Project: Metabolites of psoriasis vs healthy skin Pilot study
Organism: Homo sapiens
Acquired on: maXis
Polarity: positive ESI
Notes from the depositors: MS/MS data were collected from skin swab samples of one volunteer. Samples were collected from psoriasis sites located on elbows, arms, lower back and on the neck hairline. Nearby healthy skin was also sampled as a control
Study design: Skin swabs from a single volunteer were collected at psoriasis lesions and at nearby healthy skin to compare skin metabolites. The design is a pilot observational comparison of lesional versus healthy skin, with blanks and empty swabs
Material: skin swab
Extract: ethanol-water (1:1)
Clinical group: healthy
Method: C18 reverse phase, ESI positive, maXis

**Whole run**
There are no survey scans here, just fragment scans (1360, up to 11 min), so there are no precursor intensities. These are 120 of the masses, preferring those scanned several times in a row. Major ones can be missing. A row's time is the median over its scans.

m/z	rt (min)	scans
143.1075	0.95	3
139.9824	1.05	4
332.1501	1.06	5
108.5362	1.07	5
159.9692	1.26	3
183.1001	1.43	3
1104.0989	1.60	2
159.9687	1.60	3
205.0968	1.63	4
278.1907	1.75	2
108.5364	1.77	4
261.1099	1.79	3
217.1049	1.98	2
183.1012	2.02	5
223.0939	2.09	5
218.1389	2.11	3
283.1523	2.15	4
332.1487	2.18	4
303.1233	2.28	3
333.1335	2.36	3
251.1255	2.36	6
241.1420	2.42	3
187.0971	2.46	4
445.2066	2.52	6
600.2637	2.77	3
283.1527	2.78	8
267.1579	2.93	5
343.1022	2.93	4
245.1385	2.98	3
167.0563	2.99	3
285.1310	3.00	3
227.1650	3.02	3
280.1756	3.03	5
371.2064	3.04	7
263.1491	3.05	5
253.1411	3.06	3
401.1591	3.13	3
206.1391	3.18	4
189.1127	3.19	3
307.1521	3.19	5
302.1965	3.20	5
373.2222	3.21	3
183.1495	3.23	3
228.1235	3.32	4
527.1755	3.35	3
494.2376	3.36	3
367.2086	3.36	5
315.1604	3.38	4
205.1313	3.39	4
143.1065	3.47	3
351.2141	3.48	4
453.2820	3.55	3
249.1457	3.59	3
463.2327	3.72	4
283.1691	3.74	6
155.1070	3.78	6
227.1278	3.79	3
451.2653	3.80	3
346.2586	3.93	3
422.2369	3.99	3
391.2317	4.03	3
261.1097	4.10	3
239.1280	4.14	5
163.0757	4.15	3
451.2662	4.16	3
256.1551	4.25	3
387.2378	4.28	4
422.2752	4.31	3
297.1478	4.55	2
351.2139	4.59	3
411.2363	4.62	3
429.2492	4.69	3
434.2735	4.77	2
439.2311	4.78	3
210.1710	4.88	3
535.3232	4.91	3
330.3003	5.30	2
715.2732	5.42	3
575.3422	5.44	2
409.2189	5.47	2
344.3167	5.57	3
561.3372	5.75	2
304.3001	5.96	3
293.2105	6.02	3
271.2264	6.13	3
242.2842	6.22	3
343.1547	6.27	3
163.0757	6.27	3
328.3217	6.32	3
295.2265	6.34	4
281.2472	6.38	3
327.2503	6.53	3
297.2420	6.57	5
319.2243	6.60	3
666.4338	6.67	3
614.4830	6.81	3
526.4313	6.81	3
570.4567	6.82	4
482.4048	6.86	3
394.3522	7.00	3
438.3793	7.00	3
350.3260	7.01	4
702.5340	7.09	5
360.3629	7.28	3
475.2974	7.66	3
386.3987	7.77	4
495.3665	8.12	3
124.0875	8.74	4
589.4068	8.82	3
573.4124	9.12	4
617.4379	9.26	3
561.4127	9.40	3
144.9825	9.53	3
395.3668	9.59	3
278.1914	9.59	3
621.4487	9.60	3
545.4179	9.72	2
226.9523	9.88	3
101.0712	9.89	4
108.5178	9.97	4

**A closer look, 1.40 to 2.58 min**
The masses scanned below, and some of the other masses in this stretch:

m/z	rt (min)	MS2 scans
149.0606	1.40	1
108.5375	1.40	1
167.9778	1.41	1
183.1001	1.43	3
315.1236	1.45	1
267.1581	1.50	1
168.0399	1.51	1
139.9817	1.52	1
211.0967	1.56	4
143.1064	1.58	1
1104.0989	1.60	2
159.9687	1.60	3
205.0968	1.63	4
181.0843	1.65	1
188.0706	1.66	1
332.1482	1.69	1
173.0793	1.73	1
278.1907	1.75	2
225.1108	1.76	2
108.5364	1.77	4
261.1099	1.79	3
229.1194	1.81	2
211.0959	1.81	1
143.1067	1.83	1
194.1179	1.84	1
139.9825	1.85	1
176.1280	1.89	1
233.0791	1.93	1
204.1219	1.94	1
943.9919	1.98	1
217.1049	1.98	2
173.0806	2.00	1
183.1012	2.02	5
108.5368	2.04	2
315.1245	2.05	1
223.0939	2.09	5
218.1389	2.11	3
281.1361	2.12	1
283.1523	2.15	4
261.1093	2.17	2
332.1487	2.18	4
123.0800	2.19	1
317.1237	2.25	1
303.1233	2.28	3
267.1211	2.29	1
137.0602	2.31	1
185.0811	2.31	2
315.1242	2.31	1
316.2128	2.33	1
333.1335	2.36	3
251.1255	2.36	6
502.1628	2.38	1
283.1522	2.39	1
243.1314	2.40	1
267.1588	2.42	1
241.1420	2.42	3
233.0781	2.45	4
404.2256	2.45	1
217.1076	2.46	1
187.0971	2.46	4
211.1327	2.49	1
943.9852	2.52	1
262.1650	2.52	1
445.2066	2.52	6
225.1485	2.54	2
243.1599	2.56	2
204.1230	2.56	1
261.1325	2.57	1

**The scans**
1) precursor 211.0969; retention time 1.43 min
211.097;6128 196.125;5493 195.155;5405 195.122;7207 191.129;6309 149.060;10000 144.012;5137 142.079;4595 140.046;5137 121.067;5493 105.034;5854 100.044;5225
Tentatively 2-(2-Hydroxyethoxy)ethyl benzoate, O=C(OCCOCCO)c1ccccc1 (C11H14O4, [M+H]+). Some main peaks are unassigned, so the spectrum may be mixed.

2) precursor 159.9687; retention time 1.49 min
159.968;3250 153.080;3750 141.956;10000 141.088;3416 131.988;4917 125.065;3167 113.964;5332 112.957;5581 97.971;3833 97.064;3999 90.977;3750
Reads as inorganic or metal-containing ion.

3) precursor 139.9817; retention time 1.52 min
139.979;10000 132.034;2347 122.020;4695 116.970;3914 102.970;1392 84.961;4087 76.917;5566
Reads as inorganic or metal-containing ion.

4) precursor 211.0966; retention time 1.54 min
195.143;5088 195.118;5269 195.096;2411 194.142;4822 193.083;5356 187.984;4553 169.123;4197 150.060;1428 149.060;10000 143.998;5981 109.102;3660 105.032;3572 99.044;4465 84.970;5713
By mass alone: 99.044 C5H7O2+.

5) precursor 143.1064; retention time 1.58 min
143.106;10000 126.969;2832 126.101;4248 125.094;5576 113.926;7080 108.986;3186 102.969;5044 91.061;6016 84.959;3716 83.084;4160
Best ion formula, uncertain: C8H15O2+. This scan alone may not settle the call. Some main peaks are unassigned, so the spectrum may be mixed.

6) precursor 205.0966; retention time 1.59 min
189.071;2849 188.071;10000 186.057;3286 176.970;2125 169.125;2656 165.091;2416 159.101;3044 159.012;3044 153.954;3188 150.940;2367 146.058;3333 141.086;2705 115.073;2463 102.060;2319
Composition C11H13N2O2+; not identified further. This scan alone may not settle the call. Some main peaks are unassigned, so the spectrum may be mixed.

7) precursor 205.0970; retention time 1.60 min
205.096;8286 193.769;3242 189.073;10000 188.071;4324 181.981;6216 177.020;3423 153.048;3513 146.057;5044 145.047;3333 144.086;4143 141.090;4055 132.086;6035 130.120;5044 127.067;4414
Best ion formula, uncertain: C11H13N2O2+. Some main peaks are unassigned, so the spectrum may be mixed.

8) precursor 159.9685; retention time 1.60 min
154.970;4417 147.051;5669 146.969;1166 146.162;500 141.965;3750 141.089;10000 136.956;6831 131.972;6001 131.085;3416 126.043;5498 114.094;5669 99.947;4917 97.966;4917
Neutral losses: C2H4O2 to 99.947.

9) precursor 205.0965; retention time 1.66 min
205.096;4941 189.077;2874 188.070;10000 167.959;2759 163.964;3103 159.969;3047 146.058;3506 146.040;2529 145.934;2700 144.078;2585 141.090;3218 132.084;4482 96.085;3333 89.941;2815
Composition C11H13N2O2+; not identified further. This scan alone may not settle the call. Some main peaks are unassigned, so the spectrum may be mixed.

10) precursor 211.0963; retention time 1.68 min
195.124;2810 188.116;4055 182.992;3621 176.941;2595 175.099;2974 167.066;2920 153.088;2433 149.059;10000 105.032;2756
Best ion formula, uncertain: C11H15O4+. This scan alone may not settle the call. Some main peaks are unassigned, so the spectrum may be mixed.

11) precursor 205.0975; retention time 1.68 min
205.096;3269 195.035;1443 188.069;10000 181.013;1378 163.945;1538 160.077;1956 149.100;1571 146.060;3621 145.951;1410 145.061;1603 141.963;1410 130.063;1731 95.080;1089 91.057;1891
Ion C11H13N2O2+, likely [M+H]+ of C11H12N2O2; structure open.

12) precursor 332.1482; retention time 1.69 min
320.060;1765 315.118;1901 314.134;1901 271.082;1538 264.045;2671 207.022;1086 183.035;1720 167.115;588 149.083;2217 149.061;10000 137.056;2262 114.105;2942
Best ion formula, uncertain: C18H22NO5+. This scan alone may not settle the call.

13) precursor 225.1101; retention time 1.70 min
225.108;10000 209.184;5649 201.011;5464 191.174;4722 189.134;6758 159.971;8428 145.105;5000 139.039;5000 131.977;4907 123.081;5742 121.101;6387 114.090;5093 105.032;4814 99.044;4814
Neutral losses: HCl to 189.134. By mass alone: 139.039 C7H7O3+, 121.101 C9H13+, 99.044 C5H7O2+.

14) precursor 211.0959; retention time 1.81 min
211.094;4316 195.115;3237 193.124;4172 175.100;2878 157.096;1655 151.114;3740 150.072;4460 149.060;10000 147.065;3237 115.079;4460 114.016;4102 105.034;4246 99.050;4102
Best ion formula, uncertain: C11H15O4+. This scan alone may not settle the call. Some main peaks are unassigned, so the spectrum may be mixed.

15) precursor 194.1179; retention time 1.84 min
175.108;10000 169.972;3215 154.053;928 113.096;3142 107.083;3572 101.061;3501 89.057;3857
Best ion formula, uncertain: C11H16NO2+. Some main peaks are unassigned, so the spectrum may be mixed.

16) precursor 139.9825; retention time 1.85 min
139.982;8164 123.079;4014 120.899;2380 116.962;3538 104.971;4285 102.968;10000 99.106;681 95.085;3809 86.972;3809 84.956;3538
Reads as inorganic or metal-containing ion.

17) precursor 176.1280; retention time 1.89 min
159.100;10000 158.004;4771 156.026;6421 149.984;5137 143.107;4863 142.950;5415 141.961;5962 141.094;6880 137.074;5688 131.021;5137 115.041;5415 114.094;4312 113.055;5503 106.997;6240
Neutral losses: NH3 to 159.100. By mass alone: 143.107 C8H15O2+.

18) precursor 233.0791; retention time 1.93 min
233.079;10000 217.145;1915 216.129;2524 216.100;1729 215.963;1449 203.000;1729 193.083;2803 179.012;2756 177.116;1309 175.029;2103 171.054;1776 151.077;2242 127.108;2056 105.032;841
Best ion formula, uncertain: C11H14NaO4+. This scan alone may not settle the call. Some main peaks are unassigned, so the spectrum may be mixed.

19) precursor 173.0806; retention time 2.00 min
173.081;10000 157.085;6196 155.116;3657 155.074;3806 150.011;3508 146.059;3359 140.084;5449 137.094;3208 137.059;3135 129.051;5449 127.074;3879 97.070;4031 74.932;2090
Best ion formula, uncertain: C8H13O4+.

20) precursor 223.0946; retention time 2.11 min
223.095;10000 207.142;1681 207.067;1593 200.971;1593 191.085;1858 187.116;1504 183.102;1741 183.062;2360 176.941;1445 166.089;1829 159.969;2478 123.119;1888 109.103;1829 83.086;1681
Best ion formula, uncertain: C10H16NaO4+. Another ion of the same compound would help confirm this.

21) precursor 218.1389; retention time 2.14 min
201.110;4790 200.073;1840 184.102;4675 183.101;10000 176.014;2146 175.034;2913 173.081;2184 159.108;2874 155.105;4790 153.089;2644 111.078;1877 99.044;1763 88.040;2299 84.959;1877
Composition C10H20NO4+; not identified further. Some main peaks are unassigned, so the spectrum may be mixed.

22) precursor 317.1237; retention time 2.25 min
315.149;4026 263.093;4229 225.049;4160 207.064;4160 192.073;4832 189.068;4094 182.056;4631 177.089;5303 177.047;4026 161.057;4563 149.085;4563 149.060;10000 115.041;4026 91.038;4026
Best ion formula, uncertain: C14H21O8+. Some main peaks are unassigned, so the spectrum may be mixed.

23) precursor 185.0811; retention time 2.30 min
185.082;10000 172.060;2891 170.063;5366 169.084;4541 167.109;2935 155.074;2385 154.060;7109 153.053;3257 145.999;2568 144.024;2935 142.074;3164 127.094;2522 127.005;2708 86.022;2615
Neutral losses: HNCO to 142.074.

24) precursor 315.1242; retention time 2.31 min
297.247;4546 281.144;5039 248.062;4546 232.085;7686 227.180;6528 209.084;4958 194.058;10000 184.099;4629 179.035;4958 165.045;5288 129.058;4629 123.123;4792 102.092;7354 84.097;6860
Best ion formula, uncertain: C18H19O5+. This scan alone may not settle the call. Some main peaks are unassigned, so the spectrum may be mixed.

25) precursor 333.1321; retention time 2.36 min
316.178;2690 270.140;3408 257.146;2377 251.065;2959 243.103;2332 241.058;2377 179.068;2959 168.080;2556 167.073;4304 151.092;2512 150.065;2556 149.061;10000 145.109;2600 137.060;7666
Best ion formula, uncertain: C18H21O6+. This scan alone may not settle the call. Some main peaks are unassigned, so the spectrum may be mixed.

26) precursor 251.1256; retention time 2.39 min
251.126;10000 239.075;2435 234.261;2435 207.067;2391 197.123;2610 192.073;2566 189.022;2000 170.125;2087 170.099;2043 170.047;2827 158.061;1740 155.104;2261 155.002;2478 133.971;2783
Best ion formula, uncertain: C12H20NaO4+. This scan alone may not settle the call. Some main peaks are unassigned, so the spectrum may be mixed.

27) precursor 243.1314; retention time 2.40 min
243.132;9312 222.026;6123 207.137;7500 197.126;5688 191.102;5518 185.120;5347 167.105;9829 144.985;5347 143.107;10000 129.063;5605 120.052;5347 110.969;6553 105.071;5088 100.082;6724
Neutral losses: CH2O2 to 197.126. By mass alone: 143.107 C8H15O2+.

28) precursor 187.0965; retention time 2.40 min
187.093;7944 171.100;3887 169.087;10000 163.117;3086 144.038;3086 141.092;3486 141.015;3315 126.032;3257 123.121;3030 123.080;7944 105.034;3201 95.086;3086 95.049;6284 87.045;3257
Neutral losses: H2O to 169.087, CH2O2 + H2O to 123.080. Ranked ion formulas (unconfirmed): C9H15O4+ 0.67. If right, neutral C9H14O4, [M+H]+. If C9H15O4+: peaks explained: 169.087 C9H13O3+, 123.080 C8H11O+, 105.034 C7H5O+, 95.086 C7H11+, 95.049 C6H7O+, 87.045 C4H7O2+.

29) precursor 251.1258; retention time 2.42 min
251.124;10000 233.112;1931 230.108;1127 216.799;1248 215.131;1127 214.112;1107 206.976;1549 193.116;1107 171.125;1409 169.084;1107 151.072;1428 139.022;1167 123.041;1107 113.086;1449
Best ion formula, uncertain: C12H20NaO4+. This scan alone may not settle the call.

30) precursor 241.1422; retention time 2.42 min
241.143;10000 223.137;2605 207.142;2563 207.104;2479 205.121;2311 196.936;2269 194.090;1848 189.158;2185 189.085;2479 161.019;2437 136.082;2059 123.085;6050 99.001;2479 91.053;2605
Neutral losses: 2 H2O to 205.121.

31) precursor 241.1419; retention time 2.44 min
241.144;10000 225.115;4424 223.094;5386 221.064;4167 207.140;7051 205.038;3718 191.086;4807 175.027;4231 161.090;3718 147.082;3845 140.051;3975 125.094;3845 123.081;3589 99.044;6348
By mass alone: 99.044 C5H7O2+.

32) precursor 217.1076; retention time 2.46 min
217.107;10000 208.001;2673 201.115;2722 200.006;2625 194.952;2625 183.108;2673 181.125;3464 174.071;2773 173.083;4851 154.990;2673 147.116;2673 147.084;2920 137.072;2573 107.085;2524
Best ion formula, uncertain: C10H17O5+. This scan alone may not settle the call. Some main peaks are unassigned, so the spectrum may be mixed.

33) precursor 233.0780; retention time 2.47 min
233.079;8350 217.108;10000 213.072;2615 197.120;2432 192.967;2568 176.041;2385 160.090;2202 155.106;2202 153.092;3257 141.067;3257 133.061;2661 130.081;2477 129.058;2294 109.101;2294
Neutral losses: HF to 213.072. By mass alone: 109.101 C8H13+.

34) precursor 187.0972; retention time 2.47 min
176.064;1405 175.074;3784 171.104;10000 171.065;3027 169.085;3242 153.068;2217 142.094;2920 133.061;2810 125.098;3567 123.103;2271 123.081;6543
Composition C9H15O4+; not identified further. This scan alone may not settle the call. Some main peaks are unassigned, so the spectrum may be mixed.

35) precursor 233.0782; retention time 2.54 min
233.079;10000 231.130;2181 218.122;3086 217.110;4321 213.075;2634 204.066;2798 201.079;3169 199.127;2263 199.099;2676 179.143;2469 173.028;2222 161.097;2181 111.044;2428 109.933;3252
Best ion formula, uncertain: C11H14NaO4+. Another ion of the same compound would help confirm this. Some main peaks are unassigned, so the spectrum may be mixed.

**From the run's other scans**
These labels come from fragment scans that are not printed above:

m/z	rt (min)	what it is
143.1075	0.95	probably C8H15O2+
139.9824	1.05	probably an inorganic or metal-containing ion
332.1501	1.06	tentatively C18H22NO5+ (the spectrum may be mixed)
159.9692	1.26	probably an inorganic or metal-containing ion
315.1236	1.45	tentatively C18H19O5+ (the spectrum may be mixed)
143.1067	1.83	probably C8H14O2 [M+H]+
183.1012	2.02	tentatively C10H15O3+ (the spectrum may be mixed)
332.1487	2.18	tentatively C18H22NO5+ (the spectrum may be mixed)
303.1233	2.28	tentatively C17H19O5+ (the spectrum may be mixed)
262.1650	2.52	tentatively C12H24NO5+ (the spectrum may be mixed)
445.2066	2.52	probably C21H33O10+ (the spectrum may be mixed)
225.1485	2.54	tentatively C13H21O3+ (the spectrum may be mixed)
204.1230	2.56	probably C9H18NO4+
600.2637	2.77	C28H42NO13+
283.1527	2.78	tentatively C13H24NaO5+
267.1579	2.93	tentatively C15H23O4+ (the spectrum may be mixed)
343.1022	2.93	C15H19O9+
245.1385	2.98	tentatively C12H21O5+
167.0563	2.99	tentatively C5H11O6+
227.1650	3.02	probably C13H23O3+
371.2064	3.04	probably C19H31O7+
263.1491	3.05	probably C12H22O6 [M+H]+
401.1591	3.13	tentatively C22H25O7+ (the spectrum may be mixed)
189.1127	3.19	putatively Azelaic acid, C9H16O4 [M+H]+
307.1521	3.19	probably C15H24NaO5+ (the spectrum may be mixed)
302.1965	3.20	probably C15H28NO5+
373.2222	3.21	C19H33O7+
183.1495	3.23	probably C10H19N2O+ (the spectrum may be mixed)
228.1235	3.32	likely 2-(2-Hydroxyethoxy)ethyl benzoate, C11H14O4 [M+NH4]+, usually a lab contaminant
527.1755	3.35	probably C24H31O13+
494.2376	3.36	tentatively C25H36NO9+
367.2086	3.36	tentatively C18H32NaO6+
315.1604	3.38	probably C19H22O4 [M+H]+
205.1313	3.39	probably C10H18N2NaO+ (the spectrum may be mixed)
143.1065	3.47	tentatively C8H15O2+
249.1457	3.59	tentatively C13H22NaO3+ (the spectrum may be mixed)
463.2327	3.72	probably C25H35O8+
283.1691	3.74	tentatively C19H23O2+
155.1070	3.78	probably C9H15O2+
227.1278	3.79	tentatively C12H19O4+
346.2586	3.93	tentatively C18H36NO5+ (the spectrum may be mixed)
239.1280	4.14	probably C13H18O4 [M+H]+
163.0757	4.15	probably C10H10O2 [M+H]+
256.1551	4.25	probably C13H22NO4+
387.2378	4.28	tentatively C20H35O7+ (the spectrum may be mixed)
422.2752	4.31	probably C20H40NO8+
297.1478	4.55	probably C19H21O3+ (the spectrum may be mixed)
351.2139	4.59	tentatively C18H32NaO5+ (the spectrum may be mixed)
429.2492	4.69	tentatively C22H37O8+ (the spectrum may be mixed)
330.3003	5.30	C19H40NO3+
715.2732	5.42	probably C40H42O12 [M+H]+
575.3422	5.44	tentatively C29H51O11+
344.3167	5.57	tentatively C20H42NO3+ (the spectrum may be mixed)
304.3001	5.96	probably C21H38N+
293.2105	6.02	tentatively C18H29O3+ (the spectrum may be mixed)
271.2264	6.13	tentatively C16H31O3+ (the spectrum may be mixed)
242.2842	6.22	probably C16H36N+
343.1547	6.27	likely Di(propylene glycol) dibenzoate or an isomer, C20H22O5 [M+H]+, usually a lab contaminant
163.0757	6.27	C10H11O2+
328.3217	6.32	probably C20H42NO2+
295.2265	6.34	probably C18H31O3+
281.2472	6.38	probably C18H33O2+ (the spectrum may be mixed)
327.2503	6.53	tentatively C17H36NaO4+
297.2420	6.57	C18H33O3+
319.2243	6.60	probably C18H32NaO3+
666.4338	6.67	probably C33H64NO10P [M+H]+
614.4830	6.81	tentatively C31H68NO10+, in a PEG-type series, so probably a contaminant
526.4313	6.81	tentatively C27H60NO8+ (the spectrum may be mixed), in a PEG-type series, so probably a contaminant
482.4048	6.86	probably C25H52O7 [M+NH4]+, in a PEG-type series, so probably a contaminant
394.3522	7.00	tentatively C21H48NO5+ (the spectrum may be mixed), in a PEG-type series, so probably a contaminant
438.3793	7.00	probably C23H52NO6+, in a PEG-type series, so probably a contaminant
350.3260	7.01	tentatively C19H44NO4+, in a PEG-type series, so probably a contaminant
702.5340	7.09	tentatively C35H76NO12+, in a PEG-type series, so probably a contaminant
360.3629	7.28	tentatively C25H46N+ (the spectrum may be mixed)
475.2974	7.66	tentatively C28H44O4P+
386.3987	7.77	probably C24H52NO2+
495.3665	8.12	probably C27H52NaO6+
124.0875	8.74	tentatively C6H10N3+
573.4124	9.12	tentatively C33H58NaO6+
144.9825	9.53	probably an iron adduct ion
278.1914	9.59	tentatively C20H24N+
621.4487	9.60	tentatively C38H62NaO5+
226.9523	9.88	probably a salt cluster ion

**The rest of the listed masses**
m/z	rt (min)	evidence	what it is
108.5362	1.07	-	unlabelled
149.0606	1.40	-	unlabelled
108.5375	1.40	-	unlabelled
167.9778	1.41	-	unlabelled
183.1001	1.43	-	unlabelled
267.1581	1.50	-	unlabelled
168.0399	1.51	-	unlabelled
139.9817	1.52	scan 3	probably an inorganic or metal-containing ion
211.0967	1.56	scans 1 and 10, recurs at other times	tentatively 2-(2-Hydroxyethoxy)ethyl benzoate, C11H14O4 [M+H]+ (the spectrum may be mixed), usually a lab contaminant (perhaps background, or a peak's tail)
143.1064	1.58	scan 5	tentatively C8H15O2+ (the spectrum may be mixed)
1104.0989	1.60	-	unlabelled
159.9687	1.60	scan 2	probably an inorganic or metal-containing ion
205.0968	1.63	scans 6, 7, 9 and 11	probably C11H12N2O2 [M+H]+
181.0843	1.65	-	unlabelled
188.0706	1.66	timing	probably [M+H-NH3]+ of the molecule that gives 205.0968 (C11H12N2O2)
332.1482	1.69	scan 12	tentatively C18H22NO5+
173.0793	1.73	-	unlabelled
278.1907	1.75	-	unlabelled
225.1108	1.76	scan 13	unlabelled
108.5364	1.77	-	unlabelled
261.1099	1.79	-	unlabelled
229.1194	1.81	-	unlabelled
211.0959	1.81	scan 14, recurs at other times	tentatively C11H15O4+ (the spectrum may be mixed) (perhaps background, or a peak's tail)
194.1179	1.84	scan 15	tentatively C11H16NO2+ (the spectrum may be mixed)
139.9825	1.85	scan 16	probably an inorganic or metal-containing ion
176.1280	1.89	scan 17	unlabelled
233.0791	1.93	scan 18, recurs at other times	tentatively C11H14NaO4+ (the spectrum may be mixed) (perhaps background, or a peak's tail)
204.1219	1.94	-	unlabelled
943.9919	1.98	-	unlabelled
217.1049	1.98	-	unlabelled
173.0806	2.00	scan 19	tentatively C8H13O4+
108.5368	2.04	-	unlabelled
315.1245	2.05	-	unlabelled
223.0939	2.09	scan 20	tentatively C10H16NaO4+
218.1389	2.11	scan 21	probably C10H20NO4+ (the spectrum may be mixed)
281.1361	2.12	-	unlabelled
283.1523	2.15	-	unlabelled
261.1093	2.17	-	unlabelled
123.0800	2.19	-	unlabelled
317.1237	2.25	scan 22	tentatively C14H21O8+ (the spectrum may be mixed)
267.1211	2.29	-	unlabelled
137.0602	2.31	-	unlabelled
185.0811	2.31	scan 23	unlabelled
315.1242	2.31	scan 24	tentatively C18H19O5+ (the spectrum may be mixed)
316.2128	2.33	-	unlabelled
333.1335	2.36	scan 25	tentatively C18H21O6+ (the spectrum may be mixed)
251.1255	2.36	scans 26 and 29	tentatively C12H20NaO4+ (the spectrum may be mixed)
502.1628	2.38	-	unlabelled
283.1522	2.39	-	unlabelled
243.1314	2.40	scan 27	unlabelled
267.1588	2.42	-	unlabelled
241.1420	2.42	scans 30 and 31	unlabelled
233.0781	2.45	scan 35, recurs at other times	tentatively C11H14NaO4+ (the spectrum may be mixed) (perhaps background, or a peak's tail)
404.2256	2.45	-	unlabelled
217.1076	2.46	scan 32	tentatively C10H17O5+ (the spectrum may be mixed)
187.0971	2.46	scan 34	probably C9H15O4+ (the spectrum may be mixed)
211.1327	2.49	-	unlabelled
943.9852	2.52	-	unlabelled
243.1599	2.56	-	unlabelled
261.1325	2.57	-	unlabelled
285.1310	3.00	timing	probably [M+Na]+ of the molecule that gives 263.1491 (C12H22O6)
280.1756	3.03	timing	probably [M+NH4]+ of the molecule that gives 263.1491 (C12H22O6)
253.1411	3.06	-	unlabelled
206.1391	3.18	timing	probably [M+NH4]+ of the molecule that gives 189.1127 (putatively Azelaic acid)
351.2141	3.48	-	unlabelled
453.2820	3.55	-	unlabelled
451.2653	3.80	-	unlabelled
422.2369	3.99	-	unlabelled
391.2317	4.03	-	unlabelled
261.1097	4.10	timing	probably [M+Na]+ of the molecule that gives 239.1280 (C13H18O4)
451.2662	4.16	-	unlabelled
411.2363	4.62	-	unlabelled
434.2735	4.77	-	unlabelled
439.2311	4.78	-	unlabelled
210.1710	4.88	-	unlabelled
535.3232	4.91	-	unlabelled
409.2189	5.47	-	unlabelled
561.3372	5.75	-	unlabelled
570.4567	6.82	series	probably a PEG-type polymer or detergent, one of a series with steps of C2H4O
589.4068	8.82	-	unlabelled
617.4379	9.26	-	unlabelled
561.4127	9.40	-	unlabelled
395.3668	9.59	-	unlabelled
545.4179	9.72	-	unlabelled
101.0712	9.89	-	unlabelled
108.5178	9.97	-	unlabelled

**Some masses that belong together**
- At 1.63 min, 2 masses probably come from one molecule, C11H12N2O2: 205.0968 [M+H]+ and 188.0706 [M+H-NH3]+.
- At 3.05 min, 3 masses probably come from one molecule, C12H22O6: 263.1491 [M+H]+, 285.1310 [M+Na]+ and 280.1756 [M+NH4]+.
- At 3.19 min, 2 masses probably come from one molecule, putatively Azelaic acid (C9H16O4): 189.1127 [M+H]+ and 206.1391 [M+NH4]+.
- At 4.14 min, 2 masses probably come from one molecule, C13H18O4: 239.1280 [M+H]+ and 261.1097 [M+Na]+.